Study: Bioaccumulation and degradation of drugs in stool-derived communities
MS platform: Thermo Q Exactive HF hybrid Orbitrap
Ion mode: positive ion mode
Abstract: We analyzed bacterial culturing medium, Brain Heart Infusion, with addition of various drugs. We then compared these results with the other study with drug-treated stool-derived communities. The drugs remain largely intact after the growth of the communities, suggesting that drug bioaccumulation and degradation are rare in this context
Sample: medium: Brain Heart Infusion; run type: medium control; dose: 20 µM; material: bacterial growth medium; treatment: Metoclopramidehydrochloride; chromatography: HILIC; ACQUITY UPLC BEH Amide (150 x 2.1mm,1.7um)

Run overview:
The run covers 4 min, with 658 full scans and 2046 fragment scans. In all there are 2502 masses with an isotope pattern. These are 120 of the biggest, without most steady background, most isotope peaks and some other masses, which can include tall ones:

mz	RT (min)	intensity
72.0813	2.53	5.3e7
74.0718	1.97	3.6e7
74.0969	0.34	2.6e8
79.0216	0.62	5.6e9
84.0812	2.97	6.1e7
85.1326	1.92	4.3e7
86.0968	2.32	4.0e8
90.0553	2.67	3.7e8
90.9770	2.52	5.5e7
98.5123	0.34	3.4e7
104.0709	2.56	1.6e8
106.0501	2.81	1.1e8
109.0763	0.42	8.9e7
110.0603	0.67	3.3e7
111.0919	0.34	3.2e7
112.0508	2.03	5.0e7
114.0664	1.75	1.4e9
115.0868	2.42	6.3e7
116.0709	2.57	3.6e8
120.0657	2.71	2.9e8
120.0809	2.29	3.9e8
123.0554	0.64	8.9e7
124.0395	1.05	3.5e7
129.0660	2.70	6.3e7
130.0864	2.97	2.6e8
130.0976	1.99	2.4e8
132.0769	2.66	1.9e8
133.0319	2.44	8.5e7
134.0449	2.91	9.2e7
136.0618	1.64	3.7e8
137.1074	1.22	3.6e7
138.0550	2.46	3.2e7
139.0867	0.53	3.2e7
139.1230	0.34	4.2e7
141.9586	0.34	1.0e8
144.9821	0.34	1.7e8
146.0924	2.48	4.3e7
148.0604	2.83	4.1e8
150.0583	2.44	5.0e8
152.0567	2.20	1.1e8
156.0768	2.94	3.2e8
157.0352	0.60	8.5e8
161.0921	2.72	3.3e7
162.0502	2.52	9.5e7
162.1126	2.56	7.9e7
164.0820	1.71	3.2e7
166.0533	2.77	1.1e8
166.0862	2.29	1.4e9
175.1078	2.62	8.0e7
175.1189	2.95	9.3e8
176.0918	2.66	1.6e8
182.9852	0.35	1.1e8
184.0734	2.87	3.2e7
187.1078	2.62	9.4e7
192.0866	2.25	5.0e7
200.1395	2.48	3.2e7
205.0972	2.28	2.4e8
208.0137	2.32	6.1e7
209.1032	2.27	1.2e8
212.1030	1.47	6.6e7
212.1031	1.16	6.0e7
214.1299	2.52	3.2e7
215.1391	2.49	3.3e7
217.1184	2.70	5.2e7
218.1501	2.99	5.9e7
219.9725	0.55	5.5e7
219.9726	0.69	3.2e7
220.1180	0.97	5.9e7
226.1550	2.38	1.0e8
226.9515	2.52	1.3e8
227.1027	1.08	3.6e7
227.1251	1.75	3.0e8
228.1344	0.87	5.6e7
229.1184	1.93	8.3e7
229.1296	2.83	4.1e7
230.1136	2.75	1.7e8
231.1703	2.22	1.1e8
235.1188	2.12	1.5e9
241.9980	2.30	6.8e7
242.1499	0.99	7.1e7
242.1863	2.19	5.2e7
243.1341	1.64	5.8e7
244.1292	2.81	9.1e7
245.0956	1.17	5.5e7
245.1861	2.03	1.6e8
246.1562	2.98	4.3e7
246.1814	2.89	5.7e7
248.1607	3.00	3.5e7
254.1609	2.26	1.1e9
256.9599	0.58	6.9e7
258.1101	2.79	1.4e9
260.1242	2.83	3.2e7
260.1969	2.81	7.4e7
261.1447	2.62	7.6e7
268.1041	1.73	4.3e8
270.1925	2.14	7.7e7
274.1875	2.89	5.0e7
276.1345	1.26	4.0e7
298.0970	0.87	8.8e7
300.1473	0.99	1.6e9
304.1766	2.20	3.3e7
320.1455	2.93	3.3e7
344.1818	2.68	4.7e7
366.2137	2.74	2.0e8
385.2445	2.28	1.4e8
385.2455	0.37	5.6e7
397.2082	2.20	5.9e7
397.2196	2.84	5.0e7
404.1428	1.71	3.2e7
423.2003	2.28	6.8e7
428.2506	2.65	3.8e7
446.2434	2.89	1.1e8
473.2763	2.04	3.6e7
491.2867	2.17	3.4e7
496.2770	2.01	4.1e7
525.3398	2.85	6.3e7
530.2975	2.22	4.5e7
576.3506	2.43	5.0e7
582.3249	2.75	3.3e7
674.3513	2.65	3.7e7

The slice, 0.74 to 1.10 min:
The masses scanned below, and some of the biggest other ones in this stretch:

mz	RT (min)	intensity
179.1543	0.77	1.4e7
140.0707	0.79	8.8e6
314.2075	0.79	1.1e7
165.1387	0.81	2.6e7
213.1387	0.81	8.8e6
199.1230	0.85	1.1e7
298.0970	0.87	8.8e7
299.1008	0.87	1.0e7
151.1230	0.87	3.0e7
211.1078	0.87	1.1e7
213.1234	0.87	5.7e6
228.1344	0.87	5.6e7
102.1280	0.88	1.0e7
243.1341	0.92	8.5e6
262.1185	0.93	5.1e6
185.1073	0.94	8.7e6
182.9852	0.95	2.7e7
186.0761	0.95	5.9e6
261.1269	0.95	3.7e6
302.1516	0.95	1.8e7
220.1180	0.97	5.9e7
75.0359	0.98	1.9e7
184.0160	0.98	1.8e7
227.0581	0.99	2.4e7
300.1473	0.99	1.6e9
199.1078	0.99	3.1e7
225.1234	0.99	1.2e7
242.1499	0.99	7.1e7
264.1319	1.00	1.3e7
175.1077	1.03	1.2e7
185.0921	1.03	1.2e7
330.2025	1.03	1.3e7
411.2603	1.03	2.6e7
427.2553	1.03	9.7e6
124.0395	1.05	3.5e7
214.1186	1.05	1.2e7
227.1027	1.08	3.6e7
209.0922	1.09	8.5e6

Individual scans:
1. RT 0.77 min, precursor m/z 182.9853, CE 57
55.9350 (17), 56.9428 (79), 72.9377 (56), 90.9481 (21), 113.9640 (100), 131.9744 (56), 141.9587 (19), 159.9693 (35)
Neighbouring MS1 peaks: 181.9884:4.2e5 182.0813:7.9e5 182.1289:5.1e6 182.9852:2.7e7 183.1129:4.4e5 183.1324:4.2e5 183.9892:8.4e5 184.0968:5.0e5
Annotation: Reads as inorganic or metal-containing ion.

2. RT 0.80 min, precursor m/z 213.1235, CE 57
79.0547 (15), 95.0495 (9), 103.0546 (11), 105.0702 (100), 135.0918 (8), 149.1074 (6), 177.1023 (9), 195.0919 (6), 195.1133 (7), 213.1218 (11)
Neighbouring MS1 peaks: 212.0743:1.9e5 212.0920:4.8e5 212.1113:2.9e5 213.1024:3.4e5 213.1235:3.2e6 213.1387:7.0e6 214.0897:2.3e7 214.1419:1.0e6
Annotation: Composition C10H17N2O3+; not identified further.
Annotated peaks:
m/z 79.0547 C6H7+ loss of C4H10N2O3
m/z 95.0495 C6H7O+ loss of C4H10N2O2
m/z 103.0546 C8H7+
m/z 105.0702 C8H9+ loss of C2H8N2O3
m/z 135.0918 C8H11N2+ loss of C2H6O3
m/z 149.1074 C9H13N2+ loss of CH2O2 + H2O
m/z 177.1023 C10H13N2O+ loss of 2 H2O
m/z 195.1133 C10H15N2O2+ loss of H2O
m/z 213.1218 C10H17N2O3+ precursor

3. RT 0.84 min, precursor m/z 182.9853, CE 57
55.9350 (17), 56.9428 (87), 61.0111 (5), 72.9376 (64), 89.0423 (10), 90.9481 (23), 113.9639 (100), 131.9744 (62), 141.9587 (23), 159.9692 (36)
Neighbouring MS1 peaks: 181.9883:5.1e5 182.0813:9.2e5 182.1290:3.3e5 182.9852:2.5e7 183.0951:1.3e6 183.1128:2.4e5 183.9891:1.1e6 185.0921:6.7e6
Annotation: Reads as inorganic or metal-containing ion.

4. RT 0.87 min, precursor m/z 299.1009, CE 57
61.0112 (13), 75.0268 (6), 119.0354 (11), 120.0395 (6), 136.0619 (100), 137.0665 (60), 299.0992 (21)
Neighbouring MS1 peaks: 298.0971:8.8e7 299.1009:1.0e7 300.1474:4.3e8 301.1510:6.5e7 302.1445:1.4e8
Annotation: Likely 5'-methylthioadenosine, CSCC1OC(n2cnc3c(N)ncnc32)C(O)C1O (C11H15N5O3S, [M+H]+). The selected precursor is its M+1 isotope peak.

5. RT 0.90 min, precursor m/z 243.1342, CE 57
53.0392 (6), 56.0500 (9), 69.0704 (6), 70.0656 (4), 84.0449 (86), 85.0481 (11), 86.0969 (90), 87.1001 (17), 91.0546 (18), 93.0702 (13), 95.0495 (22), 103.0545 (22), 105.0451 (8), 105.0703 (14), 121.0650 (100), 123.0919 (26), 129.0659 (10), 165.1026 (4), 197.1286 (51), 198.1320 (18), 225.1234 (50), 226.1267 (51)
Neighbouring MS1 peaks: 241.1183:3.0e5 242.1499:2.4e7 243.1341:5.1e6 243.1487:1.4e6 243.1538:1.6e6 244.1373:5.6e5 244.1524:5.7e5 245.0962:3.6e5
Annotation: C11H19N2O4+; most likely C11H18N2O4 as [M+H]+. No structure assigned.
Annotated peaks:
m/z 53.0392 C4H5+ loss of C7H14N2O4
m/z 56.0500 C3H6N+ loss of C8H13NO4
m/z 69.0704 C5H9+ loss of C6H10N2O4
m/z 70.0656 C4H8N+ loss of C7H11NO4
m/z 84.0449 C4H6NO+ loss of C7H13NO3
m/z 86.0969 C5H12N+ loss of C6H7NO4
m/z 91.0546 C7H7+ loss of C4H12N2O4
m/z 93.0702 C7H9+ loss of C4H10N2O4
m/z 95.0495 C6H7O+ loss of C5H12N2O3
m/z 103.0545 C8H7+
m/z 105.0451 C6H5N2+
m/z 105.0703 C8H9+ loss of C3H10N2O4
m/z 121.0650 C8H9O+ loss of C3H10N2O3
m/z 123.0919 C7H11N2+ loss of C4H8O4
m/z 129.0659 C5H9N2O2+ loss of C6H10O2
m/z 165.1026 C9H13N2O+ loss of C2H6O3
m/z 197.1286 C10H17N2O2+ loss of CH2O2
m/z 225.1234 C11H17N2O3+ loss of H2O
Ranked candidates for C11H18N2O4 [M+H]+:
CC(C)CC1NC(=O)C(CCC(=O)O)NC1=O: 0.48
3-(5-butan-2-yl-3,6-dioxopiperazin-2-yl)propanoic acid, CCC(C)C1NC(=O)C(CCC(=O)O)NC1=O: 0.04
none of these: 0.48

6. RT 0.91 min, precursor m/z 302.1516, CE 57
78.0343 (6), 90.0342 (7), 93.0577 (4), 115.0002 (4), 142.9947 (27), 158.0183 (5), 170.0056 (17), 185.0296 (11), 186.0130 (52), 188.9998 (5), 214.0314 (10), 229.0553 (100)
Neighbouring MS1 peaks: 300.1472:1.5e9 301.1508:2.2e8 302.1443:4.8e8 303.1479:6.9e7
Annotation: Low-mass fragments fit 90.0342 C6H4N+, 78.0343 C5H4N+. The spectrum may be mixed.

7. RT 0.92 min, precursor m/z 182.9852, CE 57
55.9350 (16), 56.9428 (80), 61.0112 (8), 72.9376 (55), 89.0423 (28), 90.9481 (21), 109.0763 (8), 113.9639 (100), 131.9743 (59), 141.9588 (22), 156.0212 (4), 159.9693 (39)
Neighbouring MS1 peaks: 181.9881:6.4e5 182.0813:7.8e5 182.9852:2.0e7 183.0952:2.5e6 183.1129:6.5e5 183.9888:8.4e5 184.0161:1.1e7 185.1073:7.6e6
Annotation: Reads as inorganic or metal-containing ion.

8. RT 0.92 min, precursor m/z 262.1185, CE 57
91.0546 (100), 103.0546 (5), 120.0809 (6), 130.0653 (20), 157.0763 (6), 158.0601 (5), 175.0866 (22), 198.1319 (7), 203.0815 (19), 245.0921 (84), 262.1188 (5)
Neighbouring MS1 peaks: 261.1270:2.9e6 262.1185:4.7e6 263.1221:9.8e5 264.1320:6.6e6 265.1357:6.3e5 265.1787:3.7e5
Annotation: C13H16N3O3+; most likely C13H15N3O3 as [M+H]+. No structure assigned.
Annotated peaks:
m/z 91.0546 C7H7+ loss of C6H9N3O3
m/z 103.0546 C8H7+ loss of C5H9N3O3
m/z 120.0809 C8H10N+ loss of C5H6N2O3
m/z 130.0653 C9H8N+ loss of C4H8N2O3
m/z 157.0763 C10H9N2+ loss of C3H7NO3
m/z 158.0601 C10H8NO+ loss of C3H8N2O2
m/z 175.0866 C10H11N2O+ loss of C3H5NO2
m/z 203.0815 C11H11N2O2+ loss of C2H5NO
m/z 245.0921 C13H13N2O3+ loss of NH3
m/z 262.1188 C13H16N3O3+ precursor
Ranked candidates for C13H15N3O3 [M+H]+:
2-[(2S,5S)-5-benzyl-3,6-dioxopiperazin-2-yl]acetamide, NC(=O)CC1NC(=O)C(Cc2ccccc2)NC1=O (in silico): 0.21
none of these: 0.79

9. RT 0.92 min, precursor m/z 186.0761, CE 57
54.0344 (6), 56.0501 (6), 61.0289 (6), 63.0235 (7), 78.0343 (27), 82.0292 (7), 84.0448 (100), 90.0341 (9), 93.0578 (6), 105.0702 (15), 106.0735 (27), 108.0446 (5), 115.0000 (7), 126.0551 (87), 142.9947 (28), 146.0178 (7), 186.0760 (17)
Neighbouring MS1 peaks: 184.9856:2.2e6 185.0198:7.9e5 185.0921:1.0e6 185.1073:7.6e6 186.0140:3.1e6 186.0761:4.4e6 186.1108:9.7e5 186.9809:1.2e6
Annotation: Composition C8H12NO4+; not identified further.
Annotated peaks:
m/z 54.0344 C3H4N+ loss of C5H8O4
m/z 56.0501 C3H6N+ loss of C5H6O4
m/z 61.0289 C2H5O2+ loss of C6H7NO2
m/z 63.0235 C5H3+ loss of C3H9NO4
m/z 78.0343 C5H4N+ loss of C3H8O4
m/z 82.0292 C4H4NO+ loss of C4H8O3
m/z 84.0448 C4H6NO+ loss of C4H6O3
m/z 90.0341 C6H4N+
m/z 108.0446 C6H6NO+ loss of C2H6O3
m/z 126.0551 C6H8NO2+ loss of C2H4O2
m/z 186.0760 C8H12NO4+ precursor

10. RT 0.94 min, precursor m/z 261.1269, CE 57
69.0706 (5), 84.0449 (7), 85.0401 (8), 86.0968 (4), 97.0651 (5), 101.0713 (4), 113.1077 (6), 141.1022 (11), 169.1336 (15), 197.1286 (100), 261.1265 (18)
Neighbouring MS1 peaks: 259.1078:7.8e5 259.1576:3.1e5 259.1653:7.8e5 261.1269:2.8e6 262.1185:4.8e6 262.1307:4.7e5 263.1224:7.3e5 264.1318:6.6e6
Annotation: C11H21N2O3S+; most likely C11H20N2O3S as [M+H]+. No structure assigned.
Annotated peaks:
m/z 69.0706 C5H9+ loss of C6H12N2O3S
m/z 84.0449 C4H6NO+ loss of C7H15NO2S
m/z 85.0401 C3H5N2O+ loss of C8H16O2S
m/z 86.0968 C5H12N+ loss of C6H9NO3S
m/z 97.0651 C6H9O+ loss of C5H12N2O2S
m/z 101.0713 C4H9N2O+ loss of C7H12O2S
m/z 113.1077 C6H13N2+ loss of C5H8O3S
m/z 141.1022 C7H13N2O+ loss of C4H8O2S
m/z 169.1336 C9H17N2O+ loss of C2H4O2S
m/z 197.1286 C10H17N2O2+ loss of CH4OS
m/z 261.1265 C11H21N2O3S+ precursor

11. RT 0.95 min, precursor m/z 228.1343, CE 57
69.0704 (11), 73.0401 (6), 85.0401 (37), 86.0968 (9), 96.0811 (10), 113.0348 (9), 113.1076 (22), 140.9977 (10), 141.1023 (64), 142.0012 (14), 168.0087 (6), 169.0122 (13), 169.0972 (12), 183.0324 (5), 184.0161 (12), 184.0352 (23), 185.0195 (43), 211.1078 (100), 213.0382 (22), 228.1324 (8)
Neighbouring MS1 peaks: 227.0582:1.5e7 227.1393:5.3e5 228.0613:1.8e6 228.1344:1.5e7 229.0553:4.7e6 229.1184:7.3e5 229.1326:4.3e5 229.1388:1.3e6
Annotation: C10H18N3O3+; most likely C10H17N3O3 as [M+H]+. No structure assigned.
Annotated peaks:
m/z 69.0704 C5H9+ loss of C5H9N3O3
m/z 73.0401 C2H5N2O+ loss of C8H13NO2
m/z 85.0401 C3H5N2O+ loss of C7H13NO2
m/z 86.0968 C5H12N+ loss of C5H6N2O3
m/z 96.0811 C6H10N+ loss of C4H8N2O3
m/z 113.0348 C4H5N2O2+ loss of C6H13NO
m/z 113.1076 C6H13N2+ loss of C4H5NO3
m/z 141.1023 C7H13N2O+ loss of C3H5NO2
m/z 169.0972 C8H13N2O2+ loss of C2H5NO
m/z 211.1078 C10H15N2O3+ loss of NH3
m/z 228.1324 C10H18N3O3+ precursor
Ranked candidates for C10H17N3O3 [M+H]+:
Cordycedipeptide A, CCC(C)C1NC(=O)C(CC(N)=O)NC1=O: 0.39
CC(C)CC1NC(=O)C(CC(N)=O)NC1=O: 0.20
none of these: 0.41

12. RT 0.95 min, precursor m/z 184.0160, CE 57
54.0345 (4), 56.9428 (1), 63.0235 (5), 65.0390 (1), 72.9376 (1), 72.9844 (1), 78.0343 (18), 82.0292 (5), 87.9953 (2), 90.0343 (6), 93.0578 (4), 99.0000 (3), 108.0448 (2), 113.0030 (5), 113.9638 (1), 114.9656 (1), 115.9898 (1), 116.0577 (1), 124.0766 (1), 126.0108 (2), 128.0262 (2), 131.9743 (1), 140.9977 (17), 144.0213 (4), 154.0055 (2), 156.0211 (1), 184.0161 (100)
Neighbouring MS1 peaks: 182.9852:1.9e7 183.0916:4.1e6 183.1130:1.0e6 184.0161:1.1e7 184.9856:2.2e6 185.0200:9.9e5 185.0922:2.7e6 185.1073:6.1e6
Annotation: Composition C8H7ClNO2+; not identified further.
Annotated peaks:
m/z 54.0345 C3H4N+ loss of C5H3ClO2
m/z 63.0235 C5H3+ loss of C3H4ClNO2
m/z 65.0390 C5H5+ loss of C3H2ClNO2
m/z 72.9844 C3H2Cl+ loss of C5H5NO2
m/z 78.0343 C5H4N+ loss of C3H3ClO2
m/z 82.0292 C4H4NO+ loss of C4H3ClO
m/z 87.9953 C3H3ClN+ loss of C5H4O2
m/z 90.0343 C6H4N+ loss of C2H3ClO2
m/z 93.0578 C6H7N+•
m/z 99.0000 C5H4Cl+ loss of C3H3NO2
m/z 108.0448 C6H6NO+ loss of C2HClO
m/z 113.0030 C5H4ClN+•
m/z 115.9898 C4H3ClNO+ loss of C4H4O
m/z 126.0108 C6H5ClN+ loss of C2H2O2
m/z 128.0262 C6H7ClN+ loss of C2O2
m/z 140.9977 C6H4ClNO+•
m/z 154.0055 C7H5ClNO+ loss of CH2O
m/z 156.0211 C7H7ClNO+ loss of CO
m/z 184.0161 C8H7ClNO2+ precursor

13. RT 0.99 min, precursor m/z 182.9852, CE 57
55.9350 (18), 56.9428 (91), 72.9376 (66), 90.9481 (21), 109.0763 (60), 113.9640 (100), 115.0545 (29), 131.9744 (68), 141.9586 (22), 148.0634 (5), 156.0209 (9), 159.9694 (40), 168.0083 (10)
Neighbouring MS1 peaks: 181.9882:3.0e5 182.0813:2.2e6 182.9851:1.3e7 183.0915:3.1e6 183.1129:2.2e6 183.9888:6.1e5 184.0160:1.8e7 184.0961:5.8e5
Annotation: Reads as inorganic or metal-containing ion.

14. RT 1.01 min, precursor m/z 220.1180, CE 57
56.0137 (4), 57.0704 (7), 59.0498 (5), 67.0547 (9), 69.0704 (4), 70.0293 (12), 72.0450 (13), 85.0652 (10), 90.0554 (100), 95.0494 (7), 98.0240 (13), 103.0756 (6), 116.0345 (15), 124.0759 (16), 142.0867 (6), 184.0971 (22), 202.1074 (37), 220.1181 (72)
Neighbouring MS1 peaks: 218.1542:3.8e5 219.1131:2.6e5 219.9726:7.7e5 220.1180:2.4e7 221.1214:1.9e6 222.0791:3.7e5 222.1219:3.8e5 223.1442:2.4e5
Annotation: [M+H]+ of pantothenic acid (C9H17NO5); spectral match. C(O)C(C)(C)C(O)C(=O)NCCC(=O)O.
Annotated peaks:
m/z 57.0704 C4H9+ loss of C5H9NO5
m/z 59.0498 C3H7O+ loss of C6H11NO4
m/z 67.0547 C5H7+ loss of C4H11NO5
m/z 69.0704 C5H9+ loss of C4H9NO5
m/z 70.0293 C3H4NO+ loss of C6H14O4
m/z 72.0450 C3H6NO+ loss of C6H12O4
m/z 85.0652 C5H9O+ loss of C4H9NO4
m/z 90.0554 C3H8NO2+ loss of C6H10O3
m/z 95.0494 C6H7O+
m/z 98.0240 C4H4NO2+
m/z 103.0756 C5H11O2+ loss of C4H7NO3
m/z 116.0345 C4H6NO3+ loss of C5H12O2
m/z 124.0759 C7H10NO+
m/z 142.0867 C7H12NO2+ loss of C2H6O3
m/z 184.0971 C9H14NO3+ loss of 2 H2O
m/z 202.1074 C9H16NO4+ loss of H2O
m/z 220.1181 C9H18NO5+ precursor

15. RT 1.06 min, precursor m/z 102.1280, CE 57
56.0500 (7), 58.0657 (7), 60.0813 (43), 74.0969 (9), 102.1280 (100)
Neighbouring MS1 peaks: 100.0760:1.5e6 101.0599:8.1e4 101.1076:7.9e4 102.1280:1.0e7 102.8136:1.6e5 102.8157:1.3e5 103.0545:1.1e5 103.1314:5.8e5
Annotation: Composition C6H16N+; not identified further.
Annotated peaks:
m/z 58.0657 C3H8N+ loss of C3H8
m/z 60.0813 C3H10N+ loss of C3H6
m/z 74.0969 C4H12N+ loss of C2H4
m/z 102.1280 C6H16N+ precursor

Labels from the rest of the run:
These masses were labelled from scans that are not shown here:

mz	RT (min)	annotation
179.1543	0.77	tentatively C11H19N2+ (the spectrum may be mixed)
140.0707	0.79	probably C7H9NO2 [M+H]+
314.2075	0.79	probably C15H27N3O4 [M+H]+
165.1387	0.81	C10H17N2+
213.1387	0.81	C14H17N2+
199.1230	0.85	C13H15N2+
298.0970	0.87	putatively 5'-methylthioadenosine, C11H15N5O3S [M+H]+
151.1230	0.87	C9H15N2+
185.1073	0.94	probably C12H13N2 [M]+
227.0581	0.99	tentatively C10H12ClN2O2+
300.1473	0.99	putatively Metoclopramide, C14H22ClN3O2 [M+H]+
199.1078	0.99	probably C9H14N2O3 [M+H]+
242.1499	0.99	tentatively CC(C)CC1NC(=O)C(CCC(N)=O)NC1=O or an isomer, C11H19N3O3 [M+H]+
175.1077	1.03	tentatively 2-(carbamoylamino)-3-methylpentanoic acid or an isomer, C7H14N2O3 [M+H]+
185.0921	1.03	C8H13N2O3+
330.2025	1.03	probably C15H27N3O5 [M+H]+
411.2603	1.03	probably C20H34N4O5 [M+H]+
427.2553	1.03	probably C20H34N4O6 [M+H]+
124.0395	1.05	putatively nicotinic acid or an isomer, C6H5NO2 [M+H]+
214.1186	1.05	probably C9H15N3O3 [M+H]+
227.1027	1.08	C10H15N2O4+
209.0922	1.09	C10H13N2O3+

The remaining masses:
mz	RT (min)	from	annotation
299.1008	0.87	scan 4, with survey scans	probably an isotope peak of 298.0970
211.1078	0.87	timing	probably [M+H-NH3]+ of the molecule that gives 228.1344 (C10H17N3O3)
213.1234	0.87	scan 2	C10H17N2O3+
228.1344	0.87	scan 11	probably C10H17N3O3 [M+H]+
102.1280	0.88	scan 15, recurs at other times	C6H16N+ (perhaps background, or a peak's tail)
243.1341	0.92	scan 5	probably C11H18N2O4 [M+H]+
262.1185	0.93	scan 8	probably C13H15N3O3 [M+H]+
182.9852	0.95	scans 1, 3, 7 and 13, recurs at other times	probably an inorganic or metal-containing ion (perhaps background, or a peak's tail)
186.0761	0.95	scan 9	C8H12NO4+
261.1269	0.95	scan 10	probably C11H20N2O3S [M+H]+
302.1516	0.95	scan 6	unknown
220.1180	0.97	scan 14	putatively pantothenic acid, C9H17NO5 [M+H]+
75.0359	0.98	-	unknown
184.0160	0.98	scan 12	C8H7ClNO2+
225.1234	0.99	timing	probably [M+H-NH3]+ of the molecule that gives 242.1499 (tentatively CC(C)CC1NC(=O)C(CCC(N)=O)NC1=O or an isomer)
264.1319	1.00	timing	probably [M+Na]+ of the molecule that gives 242.1499 (tentatively CC(C)CC1NC(=O)C(CCC(N)=O)NC1=O or an isomer)

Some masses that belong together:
- At 0.87 min, 2 masses probably come from one molecule, C10H17N3O3: 228.1344 [M+H]+ and 211.1078 [M+H-NH3]+.
- At 0.99 min, 3 masses probably come from one molecule, tentatively CC(C)CC1NC(=O)C(CCC(N)=O)NC1=O or an isomer (C11H19N3O3): 242.1499 [M+H]+, 264.1319 [M+Na]+ and 225.1234 [M+H-NH3]+.